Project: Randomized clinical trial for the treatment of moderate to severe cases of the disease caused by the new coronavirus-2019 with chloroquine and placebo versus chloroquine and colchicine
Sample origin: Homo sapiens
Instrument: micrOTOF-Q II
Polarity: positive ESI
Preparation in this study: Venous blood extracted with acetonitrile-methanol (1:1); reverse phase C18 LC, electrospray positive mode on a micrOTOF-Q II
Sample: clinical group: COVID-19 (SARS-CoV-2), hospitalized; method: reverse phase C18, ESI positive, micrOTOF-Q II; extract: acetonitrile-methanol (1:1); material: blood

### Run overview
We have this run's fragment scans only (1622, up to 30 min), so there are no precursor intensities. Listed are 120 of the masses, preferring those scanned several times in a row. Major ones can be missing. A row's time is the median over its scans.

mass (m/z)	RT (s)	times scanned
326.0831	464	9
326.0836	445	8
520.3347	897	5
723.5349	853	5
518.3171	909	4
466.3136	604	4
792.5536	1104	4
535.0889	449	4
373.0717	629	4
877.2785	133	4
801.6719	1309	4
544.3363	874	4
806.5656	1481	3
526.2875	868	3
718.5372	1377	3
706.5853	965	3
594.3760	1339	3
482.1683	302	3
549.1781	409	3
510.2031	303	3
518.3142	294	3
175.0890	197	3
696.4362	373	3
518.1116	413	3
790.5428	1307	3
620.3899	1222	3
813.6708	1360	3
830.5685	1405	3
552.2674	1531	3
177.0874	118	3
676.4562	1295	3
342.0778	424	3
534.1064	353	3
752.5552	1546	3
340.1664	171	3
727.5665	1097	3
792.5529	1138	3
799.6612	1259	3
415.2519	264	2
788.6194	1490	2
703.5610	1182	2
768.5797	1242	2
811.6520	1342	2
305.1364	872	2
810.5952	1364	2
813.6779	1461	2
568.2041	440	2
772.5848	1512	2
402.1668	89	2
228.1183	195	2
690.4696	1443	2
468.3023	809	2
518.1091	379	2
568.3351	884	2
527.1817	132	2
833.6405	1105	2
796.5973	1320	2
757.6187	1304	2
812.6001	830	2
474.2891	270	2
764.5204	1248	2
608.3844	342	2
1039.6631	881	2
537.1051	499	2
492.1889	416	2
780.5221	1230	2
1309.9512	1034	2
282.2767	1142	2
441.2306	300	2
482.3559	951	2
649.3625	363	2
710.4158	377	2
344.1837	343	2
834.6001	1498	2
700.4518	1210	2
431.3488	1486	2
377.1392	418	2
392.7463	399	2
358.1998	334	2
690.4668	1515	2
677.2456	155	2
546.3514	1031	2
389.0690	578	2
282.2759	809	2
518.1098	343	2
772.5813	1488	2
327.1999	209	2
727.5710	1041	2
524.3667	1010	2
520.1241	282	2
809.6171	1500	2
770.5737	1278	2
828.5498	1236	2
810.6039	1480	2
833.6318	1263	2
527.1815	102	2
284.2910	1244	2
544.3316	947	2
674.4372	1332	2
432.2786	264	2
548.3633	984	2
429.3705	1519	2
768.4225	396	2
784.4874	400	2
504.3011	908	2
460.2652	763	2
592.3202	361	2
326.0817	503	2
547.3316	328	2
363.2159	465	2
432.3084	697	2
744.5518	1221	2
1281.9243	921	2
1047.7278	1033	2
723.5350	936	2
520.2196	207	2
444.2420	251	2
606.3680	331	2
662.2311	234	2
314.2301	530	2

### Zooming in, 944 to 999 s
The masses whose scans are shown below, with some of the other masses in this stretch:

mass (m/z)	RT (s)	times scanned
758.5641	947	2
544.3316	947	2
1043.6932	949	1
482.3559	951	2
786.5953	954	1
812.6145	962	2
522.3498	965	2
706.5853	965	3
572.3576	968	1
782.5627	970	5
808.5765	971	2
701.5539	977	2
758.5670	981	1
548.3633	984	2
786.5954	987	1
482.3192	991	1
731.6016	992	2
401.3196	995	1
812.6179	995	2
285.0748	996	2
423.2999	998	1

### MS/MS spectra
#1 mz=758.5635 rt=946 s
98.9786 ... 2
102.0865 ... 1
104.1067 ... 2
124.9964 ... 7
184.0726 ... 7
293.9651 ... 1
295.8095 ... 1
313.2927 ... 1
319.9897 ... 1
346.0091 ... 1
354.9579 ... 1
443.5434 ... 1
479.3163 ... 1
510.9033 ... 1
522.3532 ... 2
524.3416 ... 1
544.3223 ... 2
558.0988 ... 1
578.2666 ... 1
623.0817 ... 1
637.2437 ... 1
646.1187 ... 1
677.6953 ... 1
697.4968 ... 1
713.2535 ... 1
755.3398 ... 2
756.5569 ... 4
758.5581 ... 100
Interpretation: PC 34:2, C42H80NO8P, [M+H]+; phosphatidylcholine by its class-specific fragments.

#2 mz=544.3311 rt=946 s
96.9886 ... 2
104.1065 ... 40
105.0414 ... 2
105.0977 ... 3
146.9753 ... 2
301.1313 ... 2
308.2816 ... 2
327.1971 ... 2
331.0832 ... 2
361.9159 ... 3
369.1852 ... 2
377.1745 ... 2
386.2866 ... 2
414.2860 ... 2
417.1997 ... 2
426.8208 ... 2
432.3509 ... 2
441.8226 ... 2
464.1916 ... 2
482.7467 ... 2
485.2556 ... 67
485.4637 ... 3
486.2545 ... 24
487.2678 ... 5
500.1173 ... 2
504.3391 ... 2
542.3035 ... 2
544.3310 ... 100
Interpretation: Precursor loses C3H9N to 485.2556. Ion formula probably C26H52NNaO7P+. A better scan would help confirm this.

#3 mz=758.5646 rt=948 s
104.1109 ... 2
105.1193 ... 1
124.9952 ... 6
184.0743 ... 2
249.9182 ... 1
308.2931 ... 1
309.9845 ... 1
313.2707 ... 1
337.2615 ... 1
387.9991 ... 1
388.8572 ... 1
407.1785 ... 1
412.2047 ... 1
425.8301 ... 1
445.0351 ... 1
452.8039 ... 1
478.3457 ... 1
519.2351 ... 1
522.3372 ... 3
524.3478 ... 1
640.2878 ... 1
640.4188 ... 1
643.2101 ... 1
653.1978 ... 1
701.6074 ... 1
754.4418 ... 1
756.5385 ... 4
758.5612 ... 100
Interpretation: Ion formula probably C42H81NO8P+.

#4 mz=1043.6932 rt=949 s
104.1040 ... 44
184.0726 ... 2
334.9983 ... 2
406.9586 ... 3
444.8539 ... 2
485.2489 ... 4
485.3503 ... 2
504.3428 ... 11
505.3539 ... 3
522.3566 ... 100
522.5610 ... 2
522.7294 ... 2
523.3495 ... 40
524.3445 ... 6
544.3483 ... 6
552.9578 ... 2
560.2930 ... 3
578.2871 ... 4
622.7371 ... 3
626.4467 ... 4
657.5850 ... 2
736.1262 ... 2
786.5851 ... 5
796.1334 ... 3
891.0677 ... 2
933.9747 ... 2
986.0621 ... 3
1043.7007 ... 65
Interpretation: Composition C52H105N2O14P2+; not identified further. Some main peaks are unassigned, so the spectrum may be mixed.

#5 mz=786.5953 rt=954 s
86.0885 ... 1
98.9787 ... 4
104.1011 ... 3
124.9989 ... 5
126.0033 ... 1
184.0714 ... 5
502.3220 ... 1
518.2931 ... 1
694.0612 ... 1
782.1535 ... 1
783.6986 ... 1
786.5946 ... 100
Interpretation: PC 36:2, C44H84NO8P, [M+H]+; phosphatidylcholine by its class-specific fragments.

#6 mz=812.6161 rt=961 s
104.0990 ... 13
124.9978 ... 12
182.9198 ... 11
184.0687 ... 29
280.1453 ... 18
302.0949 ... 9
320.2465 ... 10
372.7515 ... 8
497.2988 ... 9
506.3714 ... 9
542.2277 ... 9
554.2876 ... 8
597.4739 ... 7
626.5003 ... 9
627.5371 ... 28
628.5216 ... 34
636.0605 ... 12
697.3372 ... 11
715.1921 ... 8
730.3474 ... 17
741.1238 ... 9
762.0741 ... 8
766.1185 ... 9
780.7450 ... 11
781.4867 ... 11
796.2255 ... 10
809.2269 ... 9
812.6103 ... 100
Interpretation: Fragment formulas: 627.5371 C41H71O4+, 497.2988 C27H46O6P+, 124.9978 C2H6O4P+. Tentatively the lipid PC 38:3 (C46H86NO8P, [M+H]+).

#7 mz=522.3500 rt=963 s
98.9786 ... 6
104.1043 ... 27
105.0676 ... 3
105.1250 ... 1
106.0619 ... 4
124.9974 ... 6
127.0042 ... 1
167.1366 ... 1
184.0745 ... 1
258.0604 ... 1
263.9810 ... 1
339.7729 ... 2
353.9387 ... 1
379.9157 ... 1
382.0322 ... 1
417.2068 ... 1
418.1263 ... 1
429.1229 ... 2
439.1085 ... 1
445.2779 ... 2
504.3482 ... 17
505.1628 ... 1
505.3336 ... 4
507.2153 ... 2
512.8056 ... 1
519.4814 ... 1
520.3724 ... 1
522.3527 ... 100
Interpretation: Ion formula probably C26H53NO7P+.

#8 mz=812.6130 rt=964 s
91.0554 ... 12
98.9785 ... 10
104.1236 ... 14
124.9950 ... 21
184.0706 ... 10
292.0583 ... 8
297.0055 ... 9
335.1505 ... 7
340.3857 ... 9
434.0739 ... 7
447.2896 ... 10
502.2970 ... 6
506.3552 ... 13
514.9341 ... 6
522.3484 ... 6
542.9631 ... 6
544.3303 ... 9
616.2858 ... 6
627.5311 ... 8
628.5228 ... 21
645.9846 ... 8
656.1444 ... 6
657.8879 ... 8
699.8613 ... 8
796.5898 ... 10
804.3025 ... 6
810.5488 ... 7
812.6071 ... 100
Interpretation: Tentatively the lipid PC 38:3 (C46H86NO8P, [M+H]+).

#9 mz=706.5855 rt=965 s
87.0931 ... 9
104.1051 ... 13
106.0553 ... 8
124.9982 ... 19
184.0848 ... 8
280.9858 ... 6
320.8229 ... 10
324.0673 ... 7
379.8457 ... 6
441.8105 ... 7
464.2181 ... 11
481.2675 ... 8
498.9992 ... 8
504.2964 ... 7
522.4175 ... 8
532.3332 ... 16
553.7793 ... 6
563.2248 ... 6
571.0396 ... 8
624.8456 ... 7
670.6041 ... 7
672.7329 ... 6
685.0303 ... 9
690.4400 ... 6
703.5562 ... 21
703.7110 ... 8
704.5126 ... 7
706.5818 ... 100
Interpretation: Precursor loses HCl to 670.6041. Small ions: 104.1051 C5H14NO+. Commonly read as 104.1051 (choline), though other structures fit. No confident formula. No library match.

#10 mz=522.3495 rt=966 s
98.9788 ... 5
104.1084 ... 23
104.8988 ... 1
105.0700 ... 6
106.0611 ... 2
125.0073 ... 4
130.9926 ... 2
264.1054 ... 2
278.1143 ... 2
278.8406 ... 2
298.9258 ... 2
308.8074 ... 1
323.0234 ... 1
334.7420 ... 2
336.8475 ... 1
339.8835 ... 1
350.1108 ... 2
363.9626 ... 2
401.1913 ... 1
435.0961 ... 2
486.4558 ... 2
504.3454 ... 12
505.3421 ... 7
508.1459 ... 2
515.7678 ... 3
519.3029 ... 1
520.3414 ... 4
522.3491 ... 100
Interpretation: Composition C26H53NO7P+; not identified further. A better scan would help confirm this.

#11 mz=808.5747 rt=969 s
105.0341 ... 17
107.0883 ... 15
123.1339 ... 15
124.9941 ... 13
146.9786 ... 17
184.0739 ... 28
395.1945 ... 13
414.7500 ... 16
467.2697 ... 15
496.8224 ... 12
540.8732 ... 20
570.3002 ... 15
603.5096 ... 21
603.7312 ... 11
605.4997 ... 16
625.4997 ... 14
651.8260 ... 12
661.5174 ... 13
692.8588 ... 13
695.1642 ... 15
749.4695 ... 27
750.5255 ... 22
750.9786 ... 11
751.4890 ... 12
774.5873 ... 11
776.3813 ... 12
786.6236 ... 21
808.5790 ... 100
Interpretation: Precursor loses C8H13NO5 to 605.4997. Composition C44H84NNaO8P+; not identified further. Another ion of the same compound would help confirm this.

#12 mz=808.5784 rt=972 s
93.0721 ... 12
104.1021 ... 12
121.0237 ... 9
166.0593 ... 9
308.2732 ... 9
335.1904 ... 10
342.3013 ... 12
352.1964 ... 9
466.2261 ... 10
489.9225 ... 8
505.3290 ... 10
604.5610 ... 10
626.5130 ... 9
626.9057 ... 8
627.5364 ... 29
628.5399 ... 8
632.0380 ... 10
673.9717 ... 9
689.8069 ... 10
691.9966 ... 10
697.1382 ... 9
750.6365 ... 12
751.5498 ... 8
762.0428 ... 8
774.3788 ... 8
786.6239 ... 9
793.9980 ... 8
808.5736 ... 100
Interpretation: Composition C44H84NNaO8P+; not identified further. Another ion of the same compound would help confirm this.

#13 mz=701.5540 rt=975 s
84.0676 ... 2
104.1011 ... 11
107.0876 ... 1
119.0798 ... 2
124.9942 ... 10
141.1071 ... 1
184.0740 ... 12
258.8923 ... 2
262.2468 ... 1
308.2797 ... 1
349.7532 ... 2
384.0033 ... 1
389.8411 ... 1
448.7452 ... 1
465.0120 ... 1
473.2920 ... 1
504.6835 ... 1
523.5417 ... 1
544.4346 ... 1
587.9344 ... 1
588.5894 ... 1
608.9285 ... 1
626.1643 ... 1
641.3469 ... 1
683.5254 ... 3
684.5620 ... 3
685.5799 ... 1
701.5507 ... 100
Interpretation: Assigned ions: 523.5417 C35H71O2+, 119.0798 C4H11N2O2+. sphingomyelin; SM 34:2;O2; C39H77N2O6P; [M+H]+.

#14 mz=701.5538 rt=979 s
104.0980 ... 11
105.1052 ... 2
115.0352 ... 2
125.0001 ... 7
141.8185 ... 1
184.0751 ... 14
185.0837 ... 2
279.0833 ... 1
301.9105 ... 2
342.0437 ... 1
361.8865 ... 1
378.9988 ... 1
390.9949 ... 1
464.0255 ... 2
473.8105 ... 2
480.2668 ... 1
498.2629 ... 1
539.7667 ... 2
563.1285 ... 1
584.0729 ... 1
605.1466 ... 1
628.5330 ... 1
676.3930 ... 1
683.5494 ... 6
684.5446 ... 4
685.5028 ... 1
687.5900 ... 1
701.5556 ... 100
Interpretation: Assigned ions: 184.0751 C12H10NO+, 125.0001 C2H6O4P+. [M+H]+ of SM 34:2;O2, C39H77N2O6P (rule-based lipid annotation).

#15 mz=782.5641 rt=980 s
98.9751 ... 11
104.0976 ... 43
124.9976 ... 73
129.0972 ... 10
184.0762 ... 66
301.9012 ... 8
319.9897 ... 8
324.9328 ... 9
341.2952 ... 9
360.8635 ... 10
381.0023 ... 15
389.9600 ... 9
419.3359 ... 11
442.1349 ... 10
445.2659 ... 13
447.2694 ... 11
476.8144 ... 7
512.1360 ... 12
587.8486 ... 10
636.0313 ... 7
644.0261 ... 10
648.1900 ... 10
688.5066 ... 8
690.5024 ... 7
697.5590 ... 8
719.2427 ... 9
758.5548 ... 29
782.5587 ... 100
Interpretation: Assigned ions: 690.5024 C37H73NO8P+, 184.0762 C12H10NO+. Ion formula probably C44H81NO8P+.

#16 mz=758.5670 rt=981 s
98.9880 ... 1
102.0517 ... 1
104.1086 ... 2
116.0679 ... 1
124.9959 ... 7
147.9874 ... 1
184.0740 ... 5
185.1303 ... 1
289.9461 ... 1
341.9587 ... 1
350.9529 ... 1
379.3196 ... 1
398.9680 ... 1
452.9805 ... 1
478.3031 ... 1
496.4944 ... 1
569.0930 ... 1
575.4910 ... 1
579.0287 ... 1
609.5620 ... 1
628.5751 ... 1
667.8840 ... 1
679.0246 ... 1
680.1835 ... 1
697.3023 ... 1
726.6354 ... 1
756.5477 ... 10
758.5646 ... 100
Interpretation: Fragments are those of a phosphatidylcholine. Mass fits PC 34:2, C42H80NO8P, as [M+H]+. Only the total of carbons and double bonds is known.

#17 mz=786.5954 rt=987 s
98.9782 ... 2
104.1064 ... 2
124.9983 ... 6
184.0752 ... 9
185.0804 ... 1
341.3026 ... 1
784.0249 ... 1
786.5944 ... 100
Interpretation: Fragment formulas: 341.3026 C21H41O3+, 184.0752 C12H10NO+, 124.9983 C2H6O4P+, 104.1064 C5H14NO+. Fragments are those of a phosphatidylcholine. Mass fits PC 36:2, C44H84NO8P, as [M+H]+. Only the total of carbons and double bonds is known.

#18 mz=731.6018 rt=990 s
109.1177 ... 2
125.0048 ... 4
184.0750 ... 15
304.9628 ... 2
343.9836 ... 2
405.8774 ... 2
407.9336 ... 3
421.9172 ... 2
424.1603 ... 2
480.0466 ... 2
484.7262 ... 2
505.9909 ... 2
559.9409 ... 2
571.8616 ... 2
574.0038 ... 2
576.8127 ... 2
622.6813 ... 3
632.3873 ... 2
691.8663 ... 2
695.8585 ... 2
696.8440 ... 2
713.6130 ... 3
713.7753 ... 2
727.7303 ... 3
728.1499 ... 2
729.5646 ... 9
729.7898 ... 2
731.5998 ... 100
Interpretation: Fragments are those of a sphingomyelin. Mass fits SM 36:1;O2, C41H83N2O6P, as [M+H]+.

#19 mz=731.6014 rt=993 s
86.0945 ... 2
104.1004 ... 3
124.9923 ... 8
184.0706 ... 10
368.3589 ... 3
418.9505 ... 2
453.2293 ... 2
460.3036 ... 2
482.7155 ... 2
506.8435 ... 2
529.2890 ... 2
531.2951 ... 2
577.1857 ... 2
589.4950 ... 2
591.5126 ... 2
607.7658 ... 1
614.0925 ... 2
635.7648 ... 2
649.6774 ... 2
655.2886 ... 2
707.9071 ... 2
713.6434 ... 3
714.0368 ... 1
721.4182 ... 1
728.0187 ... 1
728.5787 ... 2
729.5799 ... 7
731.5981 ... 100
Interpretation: Fragments: 591.5126 C34H72O5P+, 589.4950 C34H70O5P+, 86.0945 C5H12N+. sphingomyelin; SM 36:1;O2; C41H83N2O6P; [M+H]+. Sum composition; the individual chains are not resolved.

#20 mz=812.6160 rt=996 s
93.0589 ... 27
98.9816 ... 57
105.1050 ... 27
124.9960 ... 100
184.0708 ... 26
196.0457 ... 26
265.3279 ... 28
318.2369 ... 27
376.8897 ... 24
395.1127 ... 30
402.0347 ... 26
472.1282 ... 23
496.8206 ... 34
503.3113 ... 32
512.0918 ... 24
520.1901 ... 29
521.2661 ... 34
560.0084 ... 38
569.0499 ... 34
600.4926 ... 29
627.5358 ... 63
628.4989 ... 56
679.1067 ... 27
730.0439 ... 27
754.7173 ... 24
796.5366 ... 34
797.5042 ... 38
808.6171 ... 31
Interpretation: Assigned ions: 628.4989 C36H71NO5P+, 627.5358 C41H71O4+, 600.4926 C38H66NO4+, 503.3113 C26H48O7P+. Ion formula probably C46H87NO8P+.

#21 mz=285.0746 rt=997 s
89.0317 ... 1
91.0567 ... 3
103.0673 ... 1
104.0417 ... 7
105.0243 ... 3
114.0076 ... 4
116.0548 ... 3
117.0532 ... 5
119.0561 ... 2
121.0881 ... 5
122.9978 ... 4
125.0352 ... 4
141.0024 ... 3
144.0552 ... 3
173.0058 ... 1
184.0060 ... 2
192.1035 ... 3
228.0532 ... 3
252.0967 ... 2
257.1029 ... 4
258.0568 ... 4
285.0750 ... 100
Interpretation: Precursor loses C2H8NO4P to 144.0552. Small ions: 117.0532 C5H9O3+. No confident formula. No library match.

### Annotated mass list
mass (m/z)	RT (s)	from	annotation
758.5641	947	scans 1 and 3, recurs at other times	PC 34:2, C42H80NO8P [M+H]+ (perhaps background, or a peak's tail)
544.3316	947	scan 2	tentatively C26H52NNaO7P+
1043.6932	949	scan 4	probably C52H105N2O14P2+ (the spectrum may be mixed)
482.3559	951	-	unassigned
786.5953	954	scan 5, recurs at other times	PC 36:2, C44H84NO8P [M+H]+ (perhaps background, or a peak's tail)
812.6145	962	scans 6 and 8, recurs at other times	tentatively PC 38:3, C46H86NO8P [M+H]+ (perhaps background, or a peak's tail)
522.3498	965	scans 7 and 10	tentatively C26H53NO7P+
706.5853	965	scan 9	unassigned
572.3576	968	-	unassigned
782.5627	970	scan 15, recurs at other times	tentatively C44H81NO8P+ (perhaps background, or a peak's tail)
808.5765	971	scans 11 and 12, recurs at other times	probably C44H84NNaO8P+ (perhaps background, or a peak's tail)
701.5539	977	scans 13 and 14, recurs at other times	SM 34:2;O2, C39H77N2O6P [M+H]+ (perhaps background, or a peak's tail)
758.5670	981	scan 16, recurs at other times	PC 34:2, C42H80NO8P [M+H]+ (perhaps background, or a peak's tail)
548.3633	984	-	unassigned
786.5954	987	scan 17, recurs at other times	PC 36:2, C44H84NO8P [M+H]+ (perhaps background, or a peak's tail)
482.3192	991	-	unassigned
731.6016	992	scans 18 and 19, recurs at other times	SM 36:1;O2, C41H83N2O6P [M+H]+ (perhaps background, or a peak's tail)
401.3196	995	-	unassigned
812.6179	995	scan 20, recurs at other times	tentatively C46H87NO8P+ (perhaps background, or a peak's tail)
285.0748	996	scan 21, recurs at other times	unassigned (perhaps background, or a peak's tail)
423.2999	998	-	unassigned